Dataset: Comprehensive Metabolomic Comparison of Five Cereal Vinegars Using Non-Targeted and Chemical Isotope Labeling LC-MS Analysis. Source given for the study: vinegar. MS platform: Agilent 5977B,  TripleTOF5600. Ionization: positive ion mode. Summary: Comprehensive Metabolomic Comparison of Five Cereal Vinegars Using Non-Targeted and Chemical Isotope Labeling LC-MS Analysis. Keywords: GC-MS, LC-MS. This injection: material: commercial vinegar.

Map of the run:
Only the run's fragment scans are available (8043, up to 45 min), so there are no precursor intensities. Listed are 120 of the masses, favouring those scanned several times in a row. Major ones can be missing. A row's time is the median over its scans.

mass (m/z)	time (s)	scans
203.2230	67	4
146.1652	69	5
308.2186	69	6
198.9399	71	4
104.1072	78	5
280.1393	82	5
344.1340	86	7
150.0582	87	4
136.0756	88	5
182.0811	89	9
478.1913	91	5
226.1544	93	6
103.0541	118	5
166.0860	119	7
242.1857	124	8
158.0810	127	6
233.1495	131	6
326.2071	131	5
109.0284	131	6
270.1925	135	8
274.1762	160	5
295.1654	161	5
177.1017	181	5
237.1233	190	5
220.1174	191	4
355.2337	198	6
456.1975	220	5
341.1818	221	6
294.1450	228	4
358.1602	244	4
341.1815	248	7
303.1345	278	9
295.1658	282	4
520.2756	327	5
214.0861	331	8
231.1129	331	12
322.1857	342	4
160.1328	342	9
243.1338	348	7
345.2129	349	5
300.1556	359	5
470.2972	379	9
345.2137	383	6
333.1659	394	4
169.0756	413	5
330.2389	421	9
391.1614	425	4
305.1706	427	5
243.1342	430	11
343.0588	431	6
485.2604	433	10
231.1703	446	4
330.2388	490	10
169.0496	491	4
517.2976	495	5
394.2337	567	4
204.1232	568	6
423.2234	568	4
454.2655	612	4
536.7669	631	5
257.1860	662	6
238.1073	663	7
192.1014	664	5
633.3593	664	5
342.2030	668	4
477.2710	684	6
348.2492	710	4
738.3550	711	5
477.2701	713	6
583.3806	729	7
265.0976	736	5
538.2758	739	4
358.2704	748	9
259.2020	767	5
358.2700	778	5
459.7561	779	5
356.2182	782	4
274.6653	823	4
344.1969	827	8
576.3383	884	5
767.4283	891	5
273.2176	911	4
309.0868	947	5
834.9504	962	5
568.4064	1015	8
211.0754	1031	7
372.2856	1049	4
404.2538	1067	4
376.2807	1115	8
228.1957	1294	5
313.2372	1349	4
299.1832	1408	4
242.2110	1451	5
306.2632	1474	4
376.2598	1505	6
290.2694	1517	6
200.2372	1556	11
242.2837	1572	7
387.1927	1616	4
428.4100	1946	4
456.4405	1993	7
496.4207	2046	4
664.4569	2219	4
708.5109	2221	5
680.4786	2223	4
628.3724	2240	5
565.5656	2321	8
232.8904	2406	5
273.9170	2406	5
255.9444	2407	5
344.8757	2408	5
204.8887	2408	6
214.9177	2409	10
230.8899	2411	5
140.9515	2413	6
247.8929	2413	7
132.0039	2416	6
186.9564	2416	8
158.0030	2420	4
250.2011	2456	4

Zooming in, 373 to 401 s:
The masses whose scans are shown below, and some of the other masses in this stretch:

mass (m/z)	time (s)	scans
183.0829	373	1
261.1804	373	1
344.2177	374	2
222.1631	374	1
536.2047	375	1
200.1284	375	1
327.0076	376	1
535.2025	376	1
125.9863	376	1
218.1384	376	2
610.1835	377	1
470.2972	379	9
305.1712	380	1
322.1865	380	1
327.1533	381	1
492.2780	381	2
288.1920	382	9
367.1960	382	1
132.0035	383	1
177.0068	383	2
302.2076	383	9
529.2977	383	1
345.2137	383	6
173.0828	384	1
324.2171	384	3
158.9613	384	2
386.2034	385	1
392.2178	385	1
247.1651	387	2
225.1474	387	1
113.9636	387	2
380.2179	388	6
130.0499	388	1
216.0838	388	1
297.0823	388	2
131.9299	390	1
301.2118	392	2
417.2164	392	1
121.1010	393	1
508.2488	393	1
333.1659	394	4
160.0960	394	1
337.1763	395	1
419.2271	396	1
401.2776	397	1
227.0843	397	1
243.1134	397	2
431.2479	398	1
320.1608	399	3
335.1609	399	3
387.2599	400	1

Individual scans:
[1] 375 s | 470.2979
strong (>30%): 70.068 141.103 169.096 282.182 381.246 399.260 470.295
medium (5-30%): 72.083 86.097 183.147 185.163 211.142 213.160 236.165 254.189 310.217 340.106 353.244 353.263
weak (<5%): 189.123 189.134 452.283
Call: Small ions: 141.103 C7H13N2O+, 86.097 C5H12N+. No formula scored well. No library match.

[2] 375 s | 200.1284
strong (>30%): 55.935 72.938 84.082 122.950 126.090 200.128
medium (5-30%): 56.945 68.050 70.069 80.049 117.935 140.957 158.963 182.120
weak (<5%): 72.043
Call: Ion formula probably C10H18NO3+. Another ion of the same compound would help confirm this.

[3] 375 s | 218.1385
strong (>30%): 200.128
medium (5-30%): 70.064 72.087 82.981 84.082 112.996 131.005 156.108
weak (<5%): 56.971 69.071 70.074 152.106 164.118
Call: Ion formula C10H20NO4+; adduct and structure open. This scan alone may not settle the call. (p = 0.92).
Peak assignments: 200.128 C10H18NO3+ | 70.064 C4H8N+

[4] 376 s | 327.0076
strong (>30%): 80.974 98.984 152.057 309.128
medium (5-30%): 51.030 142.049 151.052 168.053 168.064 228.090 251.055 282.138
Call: Ion formula probably C9H19Cl3O4P+.

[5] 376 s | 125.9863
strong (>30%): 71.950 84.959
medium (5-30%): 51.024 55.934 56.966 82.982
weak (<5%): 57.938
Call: Likely inorganic or metal-containing ion. (p = 0.80)

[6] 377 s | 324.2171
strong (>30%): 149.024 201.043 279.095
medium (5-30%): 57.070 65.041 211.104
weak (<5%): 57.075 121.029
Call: Ion C18H30NO4+, likely [M+NH4]+ of C18H26O4; structure open.

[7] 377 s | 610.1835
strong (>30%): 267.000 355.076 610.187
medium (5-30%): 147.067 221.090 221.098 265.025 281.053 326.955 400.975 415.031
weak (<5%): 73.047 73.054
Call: Likely siloxane background ion. (p = 0.95)

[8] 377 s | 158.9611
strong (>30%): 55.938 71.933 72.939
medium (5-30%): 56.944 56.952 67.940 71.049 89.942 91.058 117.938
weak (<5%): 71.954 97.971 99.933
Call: Likely inorganic or metal-containing ion. (p = 0.80)

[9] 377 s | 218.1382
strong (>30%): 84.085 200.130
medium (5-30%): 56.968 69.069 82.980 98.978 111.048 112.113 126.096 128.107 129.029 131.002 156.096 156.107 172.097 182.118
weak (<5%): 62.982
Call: Ion formula C10H20NO4+; adduct and structure open.

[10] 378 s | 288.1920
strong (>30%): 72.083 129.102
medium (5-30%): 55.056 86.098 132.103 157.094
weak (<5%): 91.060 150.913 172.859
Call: Ion C13H26N3O4+, likely [M+H]+ of C13H25N3O4; structure open. This scan alone may not settle the call. (p = 0.86).
Peak assignments: 132.103 C6H14NO2+ | 129.102 C6H13N2O+ | 86.098 C5H12N+
Possible structures for C13H25N3O4 [M+H]+ (probability): 11% Val-Gly-Ile, CCC(C)C(NC(=O)CNC(=O)C(N)C(C)C)C(=O)O | 9% Val-Gly-Leu, CC(C)CC(NC(=O)CNC(=O)C(N)C(C)C)C(=O)O | 3% Gly-Val-Leu, CC(C)CC(NC(=O)C(NC(=O)CN)C(C)C)C(=O)O | 77% other

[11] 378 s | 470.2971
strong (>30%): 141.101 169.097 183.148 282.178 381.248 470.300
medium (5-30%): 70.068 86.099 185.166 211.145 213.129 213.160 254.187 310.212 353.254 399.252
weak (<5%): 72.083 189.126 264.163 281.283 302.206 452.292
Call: Ion C22H40N5O6+, likely [M+H]+ of C22H39N5O6; structure open. (p = 0.99). Class: Polypeptides.
Peak assignments: 470.300 C22H40N5O6+ (precursor) | 399.252 C20H35N2O6+ | 353.254 C18H33N4O3+ | 310.212 C16H28N3O3+ | 282.178 C9H24N5O5+ | 254.187 C13H24N3O2+ | 213.160 C11H21N2O2+ | 211.145 C11H19N2O2+ | 185.166 C10H21N2O+ | 169.097 C8H13N2O2+

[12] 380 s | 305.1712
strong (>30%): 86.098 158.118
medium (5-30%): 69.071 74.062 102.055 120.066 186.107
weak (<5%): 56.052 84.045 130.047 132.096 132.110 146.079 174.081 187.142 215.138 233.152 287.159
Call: Ion C13H25N2O6+, likely [M+H]+ of C13H24N2O6; structure open. (p = 0.87).
Peak assignments: 287.159 C13H23N2O5+ | 158.118 C8H16NO2+ | 120.066 C4H10NO3+ | 102.055 C4H8NO2+ | 86.098 C5H12N+ | 69.071 C5H9+

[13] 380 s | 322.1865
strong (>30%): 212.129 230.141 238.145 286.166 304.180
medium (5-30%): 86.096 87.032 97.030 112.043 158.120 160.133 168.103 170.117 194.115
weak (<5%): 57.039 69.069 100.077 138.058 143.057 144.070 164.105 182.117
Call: Ion formula C14H28NO7+; adduct and structure open. (p = 1.00). Class: Carboxylic acids and derivatives.
Peak assignments: 286.166 C14H24NO5+ | 238.145 C13H20NO3+ | 212.129 C11H18NO3+ | 170.117 C9H16NO2+ | 160.133 C8H18NO2+ | 86.096 C5H12N+ | 69.069 C5H9+

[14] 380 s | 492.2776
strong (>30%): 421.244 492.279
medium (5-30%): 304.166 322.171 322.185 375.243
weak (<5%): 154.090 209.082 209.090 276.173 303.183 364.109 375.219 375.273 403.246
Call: Comes out with scan 11, and together they fit one molecule, C22H39N5O6, as [M+H]+ there and [M+Na]+ here. So this ion is probably C22H39N5NaO6+.
Peak assignments: 492.279 C22H39N5NaO6+ (precursor) | 322.185 C13H25N5NaO3+ | 322.171 C9H25N5NaO6+ | 276.173 C17H24O3+• | 209.090 C8H14N2NaO3+

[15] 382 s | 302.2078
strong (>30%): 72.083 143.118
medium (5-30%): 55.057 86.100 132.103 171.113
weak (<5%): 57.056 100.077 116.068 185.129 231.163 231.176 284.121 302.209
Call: Ion formula probably C14H28N3O4+. The call may need more than this one scan. (p = 0.73).
Peak assignments: 302.209 C14H28N3O4+ (precursor) | 171.113 C8H15N2O2+ | 143.118 C7H15N2O+ | 132.103 C6H14NO2+

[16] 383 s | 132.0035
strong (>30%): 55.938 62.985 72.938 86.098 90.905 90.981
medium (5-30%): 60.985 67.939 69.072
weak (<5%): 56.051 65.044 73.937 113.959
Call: Likely inorganic or metal-containing ion. (p = 0.80)

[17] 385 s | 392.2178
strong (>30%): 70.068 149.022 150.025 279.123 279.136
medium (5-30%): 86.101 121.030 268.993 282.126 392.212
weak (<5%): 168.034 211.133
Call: [M+H]+ of C20H29N3O5; a weak lead is Ile-Pro-Tyr, CCC(C)C(N)C(=O)N1CCCC1C(=O)NC(Cc1ccc(O)cc1)C(=O)O or something close to it. (p = 0.52).
Peak assignments: 279.136 C17H17N3O+• | 279.123 C15H19O5+ | 211.133 C12H19O3+
Possible structures for C20H29N3O5 [M+H]+ (probability): 9% Ile-Pro-Tyr, CCC(C)C(N)C(=O)N1CCCC1C(=O)NC(Cc1ccc(O)cc1)C(=O)O | 6% Leu-Pro-Tyr, CC(C)CC(N)C(=O)N1CCCC1C(=O)NC(Cc1ccc(O)cc1)C(=O)O | 85% other

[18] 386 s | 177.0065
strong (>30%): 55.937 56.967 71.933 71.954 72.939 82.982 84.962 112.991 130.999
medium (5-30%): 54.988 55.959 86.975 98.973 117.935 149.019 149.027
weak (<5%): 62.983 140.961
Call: Likely inorganic or metal-containing ion. (p = 0.80)

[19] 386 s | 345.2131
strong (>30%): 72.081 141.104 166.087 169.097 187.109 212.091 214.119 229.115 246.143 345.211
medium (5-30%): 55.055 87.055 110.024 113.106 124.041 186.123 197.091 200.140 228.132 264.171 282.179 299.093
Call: Small ions: 166.087 C9H12NO2+, 110.024 C5H4NO2+, 87.055 C3H7N2O+, 72.081 C4H10N+, 55.055 C4H7+. No formula scored well. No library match.

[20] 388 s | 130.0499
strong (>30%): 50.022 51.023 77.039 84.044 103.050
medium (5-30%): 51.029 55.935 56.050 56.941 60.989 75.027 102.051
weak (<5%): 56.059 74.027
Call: Ion formula C5H8NO3+; adduct and structure open. Much of the strong signal is not assigned to this ion.

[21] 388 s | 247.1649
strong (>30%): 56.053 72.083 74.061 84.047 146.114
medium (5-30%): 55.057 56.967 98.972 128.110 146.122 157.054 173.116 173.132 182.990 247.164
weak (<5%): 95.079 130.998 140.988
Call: Ion formula C11H23N2O4+; adduct and structure open. This scan alone may not settle the call. Much of the strong signal is not assigned to this ion.

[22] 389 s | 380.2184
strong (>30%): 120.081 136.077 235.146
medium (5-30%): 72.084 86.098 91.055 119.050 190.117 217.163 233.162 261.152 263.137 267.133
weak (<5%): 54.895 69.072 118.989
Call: Ion formula C19H30N3O5+; adduct and structure open. This scan alone may not settle the call.

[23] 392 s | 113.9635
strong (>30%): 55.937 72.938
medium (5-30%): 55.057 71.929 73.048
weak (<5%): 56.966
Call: Likely inorganic or metal-containing ion. (p = 0.80)

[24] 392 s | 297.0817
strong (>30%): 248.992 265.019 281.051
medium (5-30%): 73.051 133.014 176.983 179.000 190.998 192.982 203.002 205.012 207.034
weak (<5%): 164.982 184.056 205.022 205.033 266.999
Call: Likely siloxane background ion. (p = 0.95)

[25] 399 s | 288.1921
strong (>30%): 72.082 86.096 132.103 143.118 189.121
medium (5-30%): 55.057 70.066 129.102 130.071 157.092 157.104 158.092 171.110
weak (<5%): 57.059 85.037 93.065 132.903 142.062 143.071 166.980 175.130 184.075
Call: Ion C13H26N3O4+, likely [M+H]+ of C13H25N3O4; structure open. (p = 0.96).
Peak assignments: 158.092 C6H12N3O2+ | 143.118 C7H15N2O+ | 143.071 C7H11O3+ | 132.103 C6H14NO2+ | 129.102 C6H13N2O+ | 86.096 C5H12N+ | 72.082 C4H10N+
Possible structures for C13H25N3O4 [M+H]+ (probability): 25% Val-Gly-Ile, CCC(C)C(NC(=O)CNC(=O)C(N)C(C)C)C(=O)O | 9% Val-Gly-Leu, CC(C)CC(NC(=O)CNC(=O)C(N)C(C)C)C(=O)O | 66% other

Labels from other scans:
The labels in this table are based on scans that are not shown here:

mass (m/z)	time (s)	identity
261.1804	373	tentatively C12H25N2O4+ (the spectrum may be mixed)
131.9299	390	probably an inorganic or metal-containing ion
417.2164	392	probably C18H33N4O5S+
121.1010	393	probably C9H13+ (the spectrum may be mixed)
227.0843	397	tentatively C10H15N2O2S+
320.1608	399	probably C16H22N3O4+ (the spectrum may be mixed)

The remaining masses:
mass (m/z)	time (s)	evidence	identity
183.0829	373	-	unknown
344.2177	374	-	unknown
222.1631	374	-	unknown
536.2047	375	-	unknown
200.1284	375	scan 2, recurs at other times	tentatively C10H18NO3+ (perhaps background, or a peak's tail)
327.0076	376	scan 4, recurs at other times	tentatively C9H19Cl3O4P+ (perhaps background, or a peak's tail)
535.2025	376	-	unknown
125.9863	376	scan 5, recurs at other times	probably an inorganic or metal-containing ion (perhaps background, or a peak's tail)
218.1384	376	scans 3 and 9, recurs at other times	probably C10H20NO4+ (perhaps background, or a peak's tail)
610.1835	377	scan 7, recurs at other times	probably a siloxane background ion (perhaps background, or a peak's tail)
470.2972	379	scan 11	probably C22H39N5O6 [M+H]+
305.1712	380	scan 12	probably C13H24N2O6 [M+H]+
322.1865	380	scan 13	C14H28NO7+
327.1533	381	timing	probably [M+Na]+ of the molecule that gives 305.1712 (C13H24N2O6)
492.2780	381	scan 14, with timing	probably [M+Na]+ of the molecule that gives 470.2972 (C22H39N5O6)
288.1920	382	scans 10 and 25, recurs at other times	probably C13H25N3O4 [M+H]+ (perhaps background, or a peak's tail)
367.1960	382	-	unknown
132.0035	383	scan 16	probably an inorganic or metal-containing ion
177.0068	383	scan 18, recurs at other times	probably an inorganic or metal-containing ion (perhaps background, or a peak's tail)
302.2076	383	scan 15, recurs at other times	tentatively C14H28N3O4+ (perhaps background, or a peak's tail)
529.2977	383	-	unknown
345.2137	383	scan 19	unknown
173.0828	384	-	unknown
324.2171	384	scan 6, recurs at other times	probably C18H26O4 [M+NH4]+ (perhaps background, or a peak's tail)
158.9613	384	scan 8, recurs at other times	probably an inorganic or metal-containing ion (perhaps background, or a peak's tail)
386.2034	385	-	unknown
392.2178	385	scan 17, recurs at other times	tentatively Ile-Pro-Tyr or an isomer, C20H29N3O5 [M+H]+ (perhaps background, or a peak's tail)
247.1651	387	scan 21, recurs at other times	probably C11H23N2O4+ (the spectrum may be mixed) (perhaps background, or a peak's tail)
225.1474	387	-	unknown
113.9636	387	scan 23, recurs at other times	probably an inorganic or metal-containing ion (perhaps background, or a peak's tail)
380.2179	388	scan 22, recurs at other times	probably C19H30N3O5+ (perhaps background, or a peak's tail)
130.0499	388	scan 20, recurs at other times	probably C5H8NO3+ (the spectrum may be mixed) (perhaps background, or a peak's tail)
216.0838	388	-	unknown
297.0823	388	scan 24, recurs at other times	probably a siloxane background ion (perhaps background, or a peak's tail)
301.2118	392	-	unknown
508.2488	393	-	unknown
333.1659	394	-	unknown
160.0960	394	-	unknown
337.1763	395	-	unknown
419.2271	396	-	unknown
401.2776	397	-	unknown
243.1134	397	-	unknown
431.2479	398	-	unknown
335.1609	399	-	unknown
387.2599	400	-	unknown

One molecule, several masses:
- At 379 s, 2 masses probably come from one molecule, C22H39N5O6: 470.2972 [M+H]+ and 492.2780 [M+Na]+.
- At 380 s, 2 masses probably come from one molecule, C13H24N2O6: 305.1712 [M+H]+ and 327.1533 [M+Na]+.